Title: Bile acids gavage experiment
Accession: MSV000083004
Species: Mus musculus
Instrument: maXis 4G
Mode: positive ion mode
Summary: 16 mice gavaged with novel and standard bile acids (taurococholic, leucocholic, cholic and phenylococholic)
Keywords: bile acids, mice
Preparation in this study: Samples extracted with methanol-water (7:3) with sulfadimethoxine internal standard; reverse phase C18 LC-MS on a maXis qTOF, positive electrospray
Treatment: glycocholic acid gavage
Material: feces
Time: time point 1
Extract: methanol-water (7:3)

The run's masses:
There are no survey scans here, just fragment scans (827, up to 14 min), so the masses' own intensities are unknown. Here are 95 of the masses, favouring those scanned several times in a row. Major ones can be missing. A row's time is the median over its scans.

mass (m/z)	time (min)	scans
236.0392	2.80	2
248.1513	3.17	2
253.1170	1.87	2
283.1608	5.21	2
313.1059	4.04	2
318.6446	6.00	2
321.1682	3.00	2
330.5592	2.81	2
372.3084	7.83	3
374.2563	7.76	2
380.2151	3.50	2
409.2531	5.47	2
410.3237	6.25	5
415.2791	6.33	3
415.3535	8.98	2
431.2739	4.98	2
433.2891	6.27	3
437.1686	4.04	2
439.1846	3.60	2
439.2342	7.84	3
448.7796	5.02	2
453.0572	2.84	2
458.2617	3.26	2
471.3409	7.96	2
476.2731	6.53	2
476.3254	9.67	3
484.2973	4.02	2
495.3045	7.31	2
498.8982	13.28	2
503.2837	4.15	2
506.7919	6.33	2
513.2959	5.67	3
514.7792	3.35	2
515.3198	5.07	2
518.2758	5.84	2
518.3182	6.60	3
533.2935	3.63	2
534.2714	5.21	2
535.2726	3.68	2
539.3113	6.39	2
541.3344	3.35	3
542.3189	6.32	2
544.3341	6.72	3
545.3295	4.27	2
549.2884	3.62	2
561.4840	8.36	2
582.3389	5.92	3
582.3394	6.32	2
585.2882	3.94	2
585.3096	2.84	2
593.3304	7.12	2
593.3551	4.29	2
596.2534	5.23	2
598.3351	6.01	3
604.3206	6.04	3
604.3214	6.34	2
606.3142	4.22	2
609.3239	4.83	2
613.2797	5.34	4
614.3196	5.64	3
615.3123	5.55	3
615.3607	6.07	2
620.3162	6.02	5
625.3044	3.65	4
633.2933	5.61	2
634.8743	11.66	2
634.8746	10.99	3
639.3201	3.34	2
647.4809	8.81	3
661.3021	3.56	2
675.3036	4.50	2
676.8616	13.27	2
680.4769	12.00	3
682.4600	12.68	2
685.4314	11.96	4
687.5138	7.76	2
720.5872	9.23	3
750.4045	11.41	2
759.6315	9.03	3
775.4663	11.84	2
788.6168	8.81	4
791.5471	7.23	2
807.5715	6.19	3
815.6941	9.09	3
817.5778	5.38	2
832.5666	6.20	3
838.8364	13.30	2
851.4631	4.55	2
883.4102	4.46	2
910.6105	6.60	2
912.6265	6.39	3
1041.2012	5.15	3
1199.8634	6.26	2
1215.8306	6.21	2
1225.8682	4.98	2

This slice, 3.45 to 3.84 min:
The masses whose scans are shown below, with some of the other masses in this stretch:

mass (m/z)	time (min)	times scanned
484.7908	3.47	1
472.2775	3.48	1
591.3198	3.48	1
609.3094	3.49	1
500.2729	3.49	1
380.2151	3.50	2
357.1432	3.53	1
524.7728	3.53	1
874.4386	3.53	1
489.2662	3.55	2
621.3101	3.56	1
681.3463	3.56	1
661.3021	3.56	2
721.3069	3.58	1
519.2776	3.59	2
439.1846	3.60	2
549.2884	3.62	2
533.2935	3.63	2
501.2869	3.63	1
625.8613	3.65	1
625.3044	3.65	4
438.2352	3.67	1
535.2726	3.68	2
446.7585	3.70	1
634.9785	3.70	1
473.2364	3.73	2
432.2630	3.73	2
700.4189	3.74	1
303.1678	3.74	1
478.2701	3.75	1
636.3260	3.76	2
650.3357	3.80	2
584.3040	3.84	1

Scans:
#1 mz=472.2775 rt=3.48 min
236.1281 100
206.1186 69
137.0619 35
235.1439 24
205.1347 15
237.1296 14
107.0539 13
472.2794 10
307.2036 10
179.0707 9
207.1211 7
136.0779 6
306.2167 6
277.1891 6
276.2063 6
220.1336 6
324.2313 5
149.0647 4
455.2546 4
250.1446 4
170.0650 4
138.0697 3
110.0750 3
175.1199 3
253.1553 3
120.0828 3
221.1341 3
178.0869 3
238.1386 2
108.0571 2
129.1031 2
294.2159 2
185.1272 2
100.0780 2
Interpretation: Ion formula probably C26H38N3O5+.
Chance of each structure for C26H37N3O5 [M+H]+: 0.07 COc1cc(CCC(=O)NCCCN(CCCCN)C(=O)CCc2ccc(O)cc2)ccc1O (in silico); 0.03 COc1cc(CCC(=O)NCCCCNCCCNC(=O)CCc2ccc(O)cc2)ccc1O (in silico); 0.90 none of these
Peaks: m/z 472.2794 precursor; m/z 455.2546 C26H35N2O5+; m/z 324.2313 C22H30NO+; m/z 307.2036 C17H27N2O3+; m/z 306.2167 C17H28N3O2+; m/z 276.2063 C16H26N3O+; m/z 236.1281 C13H18NO3+; m/z 235.1439 C13H19N2O2+; m/z 220.1336 C13H18NO2+; m/z 206.1186 C12H16NO2+; m/z 205.1347 C12H17N2O+; m/z 179.0707 C10H11O3+

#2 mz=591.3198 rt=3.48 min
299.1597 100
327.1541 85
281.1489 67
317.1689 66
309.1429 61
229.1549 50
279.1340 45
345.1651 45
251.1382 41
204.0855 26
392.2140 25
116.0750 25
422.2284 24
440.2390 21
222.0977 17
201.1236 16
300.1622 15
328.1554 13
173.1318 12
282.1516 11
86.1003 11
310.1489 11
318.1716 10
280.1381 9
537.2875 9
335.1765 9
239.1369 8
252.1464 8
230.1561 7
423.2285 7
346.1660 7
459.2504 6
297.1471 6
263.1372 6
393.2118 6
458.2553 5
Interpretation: Likely formula C26H46N4O11 ([M+H]+, ion C26H47N4O11+).
Peaks: m/z 459.2504 C25H35N2O6+; m/z 440.2390 C21H34N3O7+; m/z 393.2118 C18H33O9+; m/z 345.1651 C15H25N2O7+; m/z 299.1597 C14H23N2O5+; m/z 281.1489 C14H21N2O4+; m/z 279.1340 C14H19N2O4+; m/z 252.1464 C10H22NO6+; m/z 251.1382 C13H19N2O3+; m/z 229.1549 C11H21N2O3+; m/z 222.0977 C8H16NO6+; m/z 201.1236 C9H17N2O3+; m/z 173.1318 C13H17+

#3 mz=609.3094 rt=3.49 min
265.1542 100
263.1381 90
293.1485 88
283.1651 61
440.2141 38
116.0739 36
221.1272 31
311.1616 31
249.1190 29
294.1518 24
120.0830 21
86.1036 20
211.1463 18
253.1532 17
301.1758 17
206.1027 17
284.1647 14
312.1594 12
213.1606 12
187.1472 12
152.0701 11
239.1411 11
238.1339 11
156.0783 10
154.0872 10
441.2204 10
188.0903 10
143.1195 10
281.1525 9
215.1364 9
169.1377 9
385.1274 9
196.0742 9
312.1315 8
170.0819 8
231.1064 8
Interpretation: Ion formula probably C29H45N4O10+.
Peaks: m/z 385.1274 C16H21N2O9+; m/z 312.1594 C19H22NO3+; m/z 311.1616 C15H23N2O5+; m/z 301.1758 C14H25N2O5+; m/z 293.1485 C15H21N2O4+; m/z 284.1647 C18H22NO2+; m/z 283.1651 C14H23N2O4+; m/z 265.1542 C14H21N2O3+; m/z 263.1381 C14H19N2O3+; m/z 249.1190 C8H17N4O5+; m/z 239.1411 C12H19N2O3+; m/z 238.1339 C15H16N3+; m/z 221.1272 C12H17N2O2+; m/z 213.1606 C11H21N2O2+; m/z 206.1027 C8H16NO5+; m/z 187.1472 C14H19+; m/z 170.0819 C8H12NO3+; m/z 154.0872 C8H12NO2+; m/z 152.0701 C8H10NO2+

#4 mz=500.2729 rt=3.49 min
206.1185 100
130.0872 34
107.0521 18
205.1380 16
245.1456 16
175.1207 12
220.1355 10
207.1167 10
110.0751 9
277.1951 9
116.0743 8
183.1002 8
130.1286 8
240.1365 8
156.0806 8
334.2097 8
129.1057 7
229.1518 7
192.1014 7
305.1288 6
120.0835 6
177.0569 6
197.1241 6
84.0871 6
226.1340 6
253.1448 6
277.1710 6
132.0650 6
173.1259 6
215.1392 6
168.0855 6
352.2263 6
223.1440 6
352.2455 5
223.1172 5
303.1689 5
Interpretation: Likely formula C27H37N3O6 ([M+H]+, ion C27H38N3O6+).
Chance of each structure for C27H37N3O6 [M+H]+: 0.13 O=C(CO)NCCCCN(CCCNC(=O)CCc1ccc(O)cc1)C(=O)CCc1ccc(O)cc1 (in silico); 0.87 none of these
Peaks: m/z 277.1951 C21H25+; m/z 277.1710 C19H21N2+; m/z 253.1448 C14H21O4+; m/z 226.1340 C14H16N3+; m/z 223.1440 C12H19N2O2+; m/z 223.1172 C9H19O6+; m/z 215.1392 C10H19N2O3+; m/z 207.1167 C16H15+; m/z 206.1185 C12H16NO2+; m/z 192.1014 C11H14NO2+; m/z 156.0806 C11H10N+; m/z 132.0650 C5H10NO3+; m/z 130.0872 C6H12NO2+

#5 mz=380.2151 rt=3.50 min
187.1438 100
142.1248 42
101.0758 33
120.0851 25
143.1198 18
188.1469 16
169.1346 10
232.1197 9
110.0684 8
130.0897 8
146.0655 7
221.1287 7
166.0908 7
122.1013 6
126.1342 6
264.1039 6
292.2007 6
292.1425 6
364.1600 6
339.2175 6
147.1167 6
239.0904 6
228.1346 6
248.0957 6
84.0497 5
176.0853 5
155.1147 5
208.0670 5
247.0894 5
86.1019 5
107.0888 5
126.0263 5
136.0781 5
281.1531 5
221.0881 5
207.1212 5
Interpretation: Ion formula probably C19H30N3O5+. Much of the strong signal is not assigned to this ion.

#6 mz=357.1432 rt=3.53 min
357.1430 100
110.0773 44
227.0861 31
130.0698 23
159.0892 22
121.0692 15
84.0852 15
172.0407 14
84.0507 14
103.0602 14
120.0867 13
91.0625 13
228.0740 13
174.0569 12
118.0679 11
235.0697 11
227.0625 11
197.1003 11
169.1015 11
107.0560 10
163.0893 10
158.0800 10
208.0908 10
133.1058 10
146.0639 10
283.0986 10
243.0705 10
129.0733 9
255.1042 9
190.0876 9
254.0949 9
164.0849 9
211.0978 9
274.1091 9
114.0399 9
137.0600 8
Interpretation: Low-mass fragments fit 169.1015 C13H13+. No confident formula. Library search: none.

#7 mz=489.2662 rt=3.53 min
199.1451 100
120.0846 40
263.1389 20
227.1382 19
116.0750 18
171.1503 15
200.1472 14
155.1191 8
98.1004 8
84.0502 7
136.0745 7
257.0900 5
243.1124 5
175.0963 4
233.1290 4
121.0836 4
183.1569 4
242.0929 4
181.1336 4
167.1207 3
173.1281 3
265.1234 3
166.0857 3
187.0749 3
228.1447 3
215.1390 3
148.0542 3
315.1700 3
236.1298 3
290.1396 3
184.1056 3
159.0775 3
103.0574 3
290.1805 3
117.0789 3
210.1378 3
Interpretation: Ion formula probably C25H37N4O6+.
Peaks: m/z 263.1389 C14H19N2O3+; m/z 243.1124 C14H15N2O2+; m/z 227.1382 C11H19N2O3+; m/z 199.1451 C10H19N2O2+; m/z 175.0963 C8H15O4+; m/z 171.1503 C9H19N2O+; m/z 155.1191 C8H15N2O+

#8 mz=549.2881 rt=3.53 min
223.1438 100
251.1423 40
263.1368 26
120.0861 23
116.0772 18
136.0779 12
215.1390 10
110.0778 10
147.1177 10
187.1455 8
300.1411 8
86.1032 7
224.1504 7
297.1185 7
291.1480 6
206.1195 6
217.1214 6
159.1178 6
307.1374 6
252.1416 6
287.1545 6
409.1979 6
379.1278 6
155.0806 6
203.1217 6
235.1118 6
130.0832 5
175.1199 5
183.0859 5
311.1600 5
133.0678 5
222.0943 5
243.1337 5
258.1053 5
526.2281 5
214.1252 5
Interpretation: Low-mass fragments fit 159.1178 C12H15+, 147.1177 C11H15+. No confident formula. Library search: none.

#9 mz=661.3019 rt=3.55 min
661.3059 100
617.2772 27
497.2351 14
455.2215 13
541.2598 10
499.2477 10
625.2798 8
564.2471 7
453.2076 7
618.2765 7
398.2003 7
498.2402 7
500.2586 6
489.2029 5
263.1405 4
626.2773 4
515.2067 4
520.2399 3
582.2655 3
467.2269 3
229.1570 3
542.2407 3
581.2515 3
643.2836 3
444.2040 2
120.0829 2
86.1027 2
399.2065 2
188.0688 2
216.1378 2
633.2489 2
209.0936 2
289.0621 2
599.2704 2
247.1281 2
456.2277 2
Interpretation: Ion formula probably C30H46N4NaO11+.
Peaks: m/z 661.3059 precursor; m/z 618.2765 C29H43N2NaO11+•; m/z 617.2772 C28H42N4NaO10+; m/z 564.2471 C28H38NO11+; m/z 541.2598 C25H42NaO11+; m/z 499.2477 C27H35N2O7+; m/z 444.2040 C24H30NO7+; m/z 398.2003 C16H32NO10+; m/z 229.1570 C14H22NaO+; m/z 188.0688 C9H11NNaO2+

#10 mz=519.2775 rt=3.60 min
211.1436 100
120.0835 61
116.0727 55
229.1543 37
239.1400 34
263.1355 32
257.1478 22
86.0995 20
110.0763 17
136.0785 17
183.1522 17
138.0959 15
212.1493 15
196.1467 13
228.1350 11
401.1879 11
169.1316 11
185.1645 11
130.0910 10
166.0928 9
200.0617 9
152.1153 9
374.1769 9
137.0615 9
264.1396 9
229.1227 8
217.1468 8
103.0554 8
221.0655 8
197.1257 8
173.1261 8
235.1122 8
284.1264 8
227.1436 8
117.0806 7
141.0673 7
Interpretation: Ion formula probably C26H39N4O7+.
Peaks: m/z 401.1879 C25H25N2O3+; m/z 374.1769 C24H24NO3+; m/z 263.1355 C9H19N4O5+; m/z 257.1478 C7H21N4O6+; m/z 239.1400 C12H19N2O3+; m/z 235.1122 C17H15O+; m/z 229.1543 C11H21N2O3+; m/z 229.1227 C15H17O2+; m/z 228.1350 C10H18N3O3+; m/z 227.1436 C16H19O+; m/z 221.0655 C8H13O7+; m/z 211.1436 C11H19N2O2+; m/z 197.1257 C5H17N4O4+; m/z 185.1645 C10H21N2O+; m/z 141.0673 C6H9N2O2+; m/z 103.0554 C8H7+

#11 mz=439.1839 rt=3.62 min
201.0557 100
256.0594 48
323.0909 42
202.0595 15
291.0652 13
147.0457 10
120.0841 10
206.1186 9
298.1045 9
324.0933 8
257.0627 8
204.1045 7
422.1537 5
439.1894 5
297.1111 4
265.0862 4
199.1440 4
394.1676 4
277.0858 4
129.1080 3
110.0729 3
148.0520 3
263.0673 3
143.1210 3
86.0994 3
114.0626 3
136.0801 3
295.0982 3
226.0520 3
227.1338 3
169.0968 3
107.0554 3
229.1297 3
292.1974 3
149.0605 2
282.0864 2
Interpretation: Likely formula C24H26N2O6 ([M+H]+, ion C24H27N2O6+).
Peaks: m/z 439.1894 precursor; m/z 323.0909 C19H15O5+; m/z 297.1111 C18H17O4+; m/z 291.0652 C18H11O4+; m/z 265.0862 C17H13O3+; m/z 256.0594 C14H10NO4+; m/z 206.1186 C12H16NO2+; m/z 201.0557 C12H9O3+

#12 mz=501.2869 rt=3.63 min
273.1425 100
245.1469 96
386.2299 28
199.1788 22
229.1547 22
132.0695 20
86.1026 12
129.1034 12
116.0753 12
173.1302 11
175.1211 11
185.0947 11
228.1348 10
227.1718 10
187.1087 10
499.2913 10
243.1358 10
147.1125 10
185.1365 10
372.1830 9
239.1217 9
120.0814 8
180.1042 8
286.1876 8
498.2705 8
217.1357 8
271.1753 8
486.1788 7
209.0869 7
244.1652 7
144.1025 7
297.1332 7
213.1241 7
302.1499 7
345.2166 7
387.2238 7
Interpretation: Low-mass fragments fit 147.1125 C6H15N2O2+, 129.1034 C6H13N2O+, 120.0814 C8H10N+. No confident formula. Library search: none.

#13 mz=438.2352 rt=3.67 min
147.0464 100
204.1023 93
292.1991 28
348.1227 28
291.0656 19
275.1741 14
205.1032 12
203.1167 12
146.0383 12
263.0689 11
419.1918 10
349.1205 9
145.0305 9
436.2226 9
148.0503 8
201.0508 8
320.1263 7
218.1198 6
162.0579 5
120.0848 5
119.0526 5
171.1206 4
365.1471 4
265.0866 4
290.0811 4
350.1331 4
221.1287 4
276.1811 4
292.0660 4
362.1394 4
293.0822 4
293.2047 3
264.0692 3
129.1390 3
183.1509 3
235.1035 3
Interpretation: Ion formula probably C25H32N3O4+. This scan alone may not settle the call. Much of the strong signal is not assigned to this ion.

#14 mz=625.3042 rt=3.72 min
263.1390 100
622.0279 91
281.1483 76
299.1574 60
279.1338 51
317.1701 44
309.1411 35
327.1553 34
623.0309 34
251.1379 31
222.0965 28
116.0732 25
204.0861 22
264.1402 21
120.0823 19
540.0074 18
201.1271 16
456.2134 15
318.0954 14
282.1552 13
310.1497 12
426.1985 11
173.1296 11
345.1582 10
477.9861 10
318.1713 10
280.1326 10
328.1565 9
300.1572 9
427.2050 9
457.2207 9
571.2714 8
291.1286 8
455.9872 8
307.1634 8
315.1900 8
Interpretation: Likely formula C29H44N4O11 ([M+H]+, ion C29H45N4O11+).
Chance of each structure for C29H44N4O11 [M+H]+: 0.08 CC(C)CC(NC(=O)C(CO)NCC(=O)C(O)C(O)C(O)CO)C(=O)NC(Cc1ccccc1)C(=O)N1CCCC1C(=O)O (in silico); 0.06 CCC(C)C(NC(=O)C(CO)NCC(=O)C(O)C(O)C(O)CO)C(=O)NC(Cc1ccccc1)C(=O)N1CCCC1C(=O)O (in silico); 0.86 none of these
Peaks: m/z 426.1985 C17H32NO11+; m/z 345.1582 C17H21N4O4+; m/z 327.1553 C15H23N2O6+; m/z 317.1701 C14H25N2O6+; m/z 310.1497 C12H24NO8+; m/z 299.1574 C9H23N4O7+; m/z 291.1286 C10H19N4O6+; m/z 282.1552 C11H24NO7+; m/z 281.1483 C14H21N2O4+; m/z 280.1326 C18H18NO2+; m/z 279.1338 C14H19N2O4+; m/z 263.1390 C14H19N2O3+; m/z 251.1379 C13H19N2O3+; m/z 222.0965 C8H16NO6+; m/z 204.0861 C8H14NO5+; m/z 201.1271 C14H17O+; m/z 173.1296 C8H17N2O2+

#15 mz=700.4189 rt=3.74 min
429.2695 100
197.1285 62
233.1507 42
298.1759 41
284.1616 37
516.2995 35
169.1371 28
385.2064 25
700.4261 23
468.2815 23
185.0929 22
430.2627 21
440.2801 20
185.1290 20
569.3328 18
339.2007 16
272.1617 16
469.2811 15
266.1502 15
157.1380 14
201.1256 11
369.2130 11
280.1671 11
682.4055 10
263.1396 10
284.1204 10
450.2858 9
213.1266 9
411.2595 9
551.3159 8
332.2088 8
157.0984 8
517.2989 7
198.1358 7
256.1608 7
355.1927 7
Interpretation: Ion formula probably C32H58N7O10+.
Peaks: m/z 700.4261 precursor; m/z 440.2801 C16H38N7O7+; m/z 280.1671 C14H22N3O3+; m/z 266.1502 C13H20N3O3+; m/z 263.1396 C14H19N2O3+; m/z 256.1608 C7H22N5O5+; m/z 201.1256 C12H15N3+•; m/z 198.1358 C8H16N5O+; m/z 197.1285 C10H17N2O2+; m/z 185.1290 C9H17N2O2+; m/z 185.0929 C8H13N2O3+; m/z 157.0984 C7H13N2O2+

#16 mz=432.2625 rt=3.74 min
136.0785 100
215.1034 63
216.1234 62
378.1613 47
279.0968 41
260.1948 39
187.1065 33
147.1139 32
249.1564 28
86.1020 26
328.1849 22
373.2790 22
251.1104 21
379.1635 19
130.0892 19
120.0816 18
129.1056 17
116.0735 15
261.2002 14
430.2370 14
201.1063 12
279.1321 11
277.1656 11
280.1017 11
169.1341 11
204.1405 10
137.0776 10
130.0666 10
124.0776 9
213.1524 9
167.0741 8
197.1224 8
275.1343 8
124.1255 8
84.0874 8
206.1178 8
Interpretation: Low-mass fragments fit 130.0666 C9H8N+, 120.0816 C8H10N+. Often a marker: 120.0816 (phenylalanine immonium); isomers are possible. No confident formula. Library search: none.

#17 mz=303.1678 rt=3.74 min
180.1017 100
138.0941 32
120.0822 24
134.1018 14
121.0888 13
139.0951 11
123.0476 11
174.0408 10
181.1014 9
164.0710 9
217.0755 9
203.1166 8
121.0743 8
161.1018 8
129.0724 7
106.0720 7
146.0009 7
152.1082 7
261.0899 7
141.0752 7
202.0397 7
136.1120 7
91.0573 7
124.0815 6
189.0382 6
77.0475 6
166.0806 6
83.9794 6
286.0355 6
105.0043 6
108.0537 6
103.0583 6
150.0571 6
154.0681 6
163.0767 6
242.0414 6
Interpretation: Low-mass fragments fit 152.1082 C9H14NO+, 136.1120 C9H14N+, 120.0822 C8H10N+. Often a marker: 120.0822 (phenylalanine immonium); isomers are possible. No confident formula. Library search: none.

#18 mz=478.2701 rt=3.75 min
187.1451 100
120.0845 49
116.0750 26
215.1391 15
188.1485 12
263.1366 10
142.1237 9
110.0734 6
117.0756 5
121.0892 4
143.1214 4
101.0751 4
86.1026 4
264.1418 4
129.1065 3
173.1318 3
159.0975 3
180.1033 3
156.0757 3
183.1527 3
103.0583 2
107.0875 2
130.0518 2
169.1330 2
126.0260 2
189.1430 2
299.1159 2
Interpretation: Ion formula probably C24H37N4O6+. The selected precursor is its M+1 isotope peak.

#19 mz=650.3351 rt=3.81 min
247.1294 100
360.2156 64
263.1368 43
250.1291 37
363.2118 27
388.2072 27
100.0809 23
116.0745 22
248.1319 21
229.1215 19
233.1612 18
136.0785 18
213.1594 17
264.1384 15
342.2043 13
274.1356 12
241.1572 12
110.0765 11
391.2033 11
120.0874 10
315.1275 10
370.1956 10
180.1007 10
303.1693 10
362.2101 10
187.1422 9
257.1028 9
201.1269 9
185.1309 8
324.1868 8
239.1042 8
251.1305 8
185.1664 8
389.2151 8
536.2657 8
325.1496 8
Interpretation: Likely formula C31H47N5O10 ([M+H]+, ion C31H48N5O10+).
Peaks: m/z 391.2033 C12H31N4O10+; m/z 324.1868 C11H26N5O6+; m/z 247.1294 C10H19N2O5+; m/z 239.1042 C11H15N2O4+; m/z 233.1612 C9H21N4O3+; m/z 213.1594 C11H21N2O2+; m/z 201.1269 C14H17O+; m/z 185.1664 C10H21N2O+

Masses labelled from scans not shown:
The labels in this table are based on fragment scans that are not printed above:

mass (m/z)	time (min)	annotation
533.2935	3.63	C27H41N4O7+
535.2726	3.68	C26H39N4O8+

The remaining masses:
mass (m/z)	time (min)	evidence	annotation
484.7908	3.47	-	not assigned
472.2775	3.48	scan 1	tentatively C26H38N3O5+
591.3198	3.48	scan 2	probably C26H46N4O11 [M+H]+
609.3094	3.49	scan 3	tentatively C29H45N4O10+
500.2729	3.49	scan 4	probably C27H37N3O6 [M+H]+
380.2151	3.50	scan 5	tentatively C19H30N3O5+ (the spectrum may be mixed)
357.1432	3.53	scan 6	not assigned
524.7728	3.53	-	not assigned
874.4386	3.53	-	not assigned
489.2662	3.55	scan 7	tentatively C25H37N4O6+
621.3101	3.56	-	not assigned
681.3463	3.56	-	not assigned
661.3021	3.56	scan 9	tentatively C30H46N4NaO11+
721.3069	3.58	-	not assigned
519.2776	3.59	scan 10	tentatively C26H39N4O7+
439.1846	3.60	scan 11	probably C24H26N2O6 [M+H]+
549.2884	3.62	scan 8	not assigned
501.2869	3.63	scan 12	not assigned
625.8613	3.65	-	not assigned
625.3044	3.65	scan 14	probably C29H44N4O11 [M+H]+
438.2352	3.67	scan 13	tentatively C25H32N3O4+ (the spectrum may be mixed)
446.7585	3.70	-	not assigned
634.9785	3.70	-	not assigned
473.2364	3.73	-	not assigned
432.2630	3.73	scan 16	not assigned
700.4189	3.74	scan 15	tentatively C32H58N7O10+
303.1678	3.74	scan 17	not assigned
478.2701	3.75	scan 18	perhaps an isotope peak of C24H37N4O6+
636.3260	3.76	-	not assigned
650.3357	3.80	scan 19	probably C31H47N5O10 [M+H]+
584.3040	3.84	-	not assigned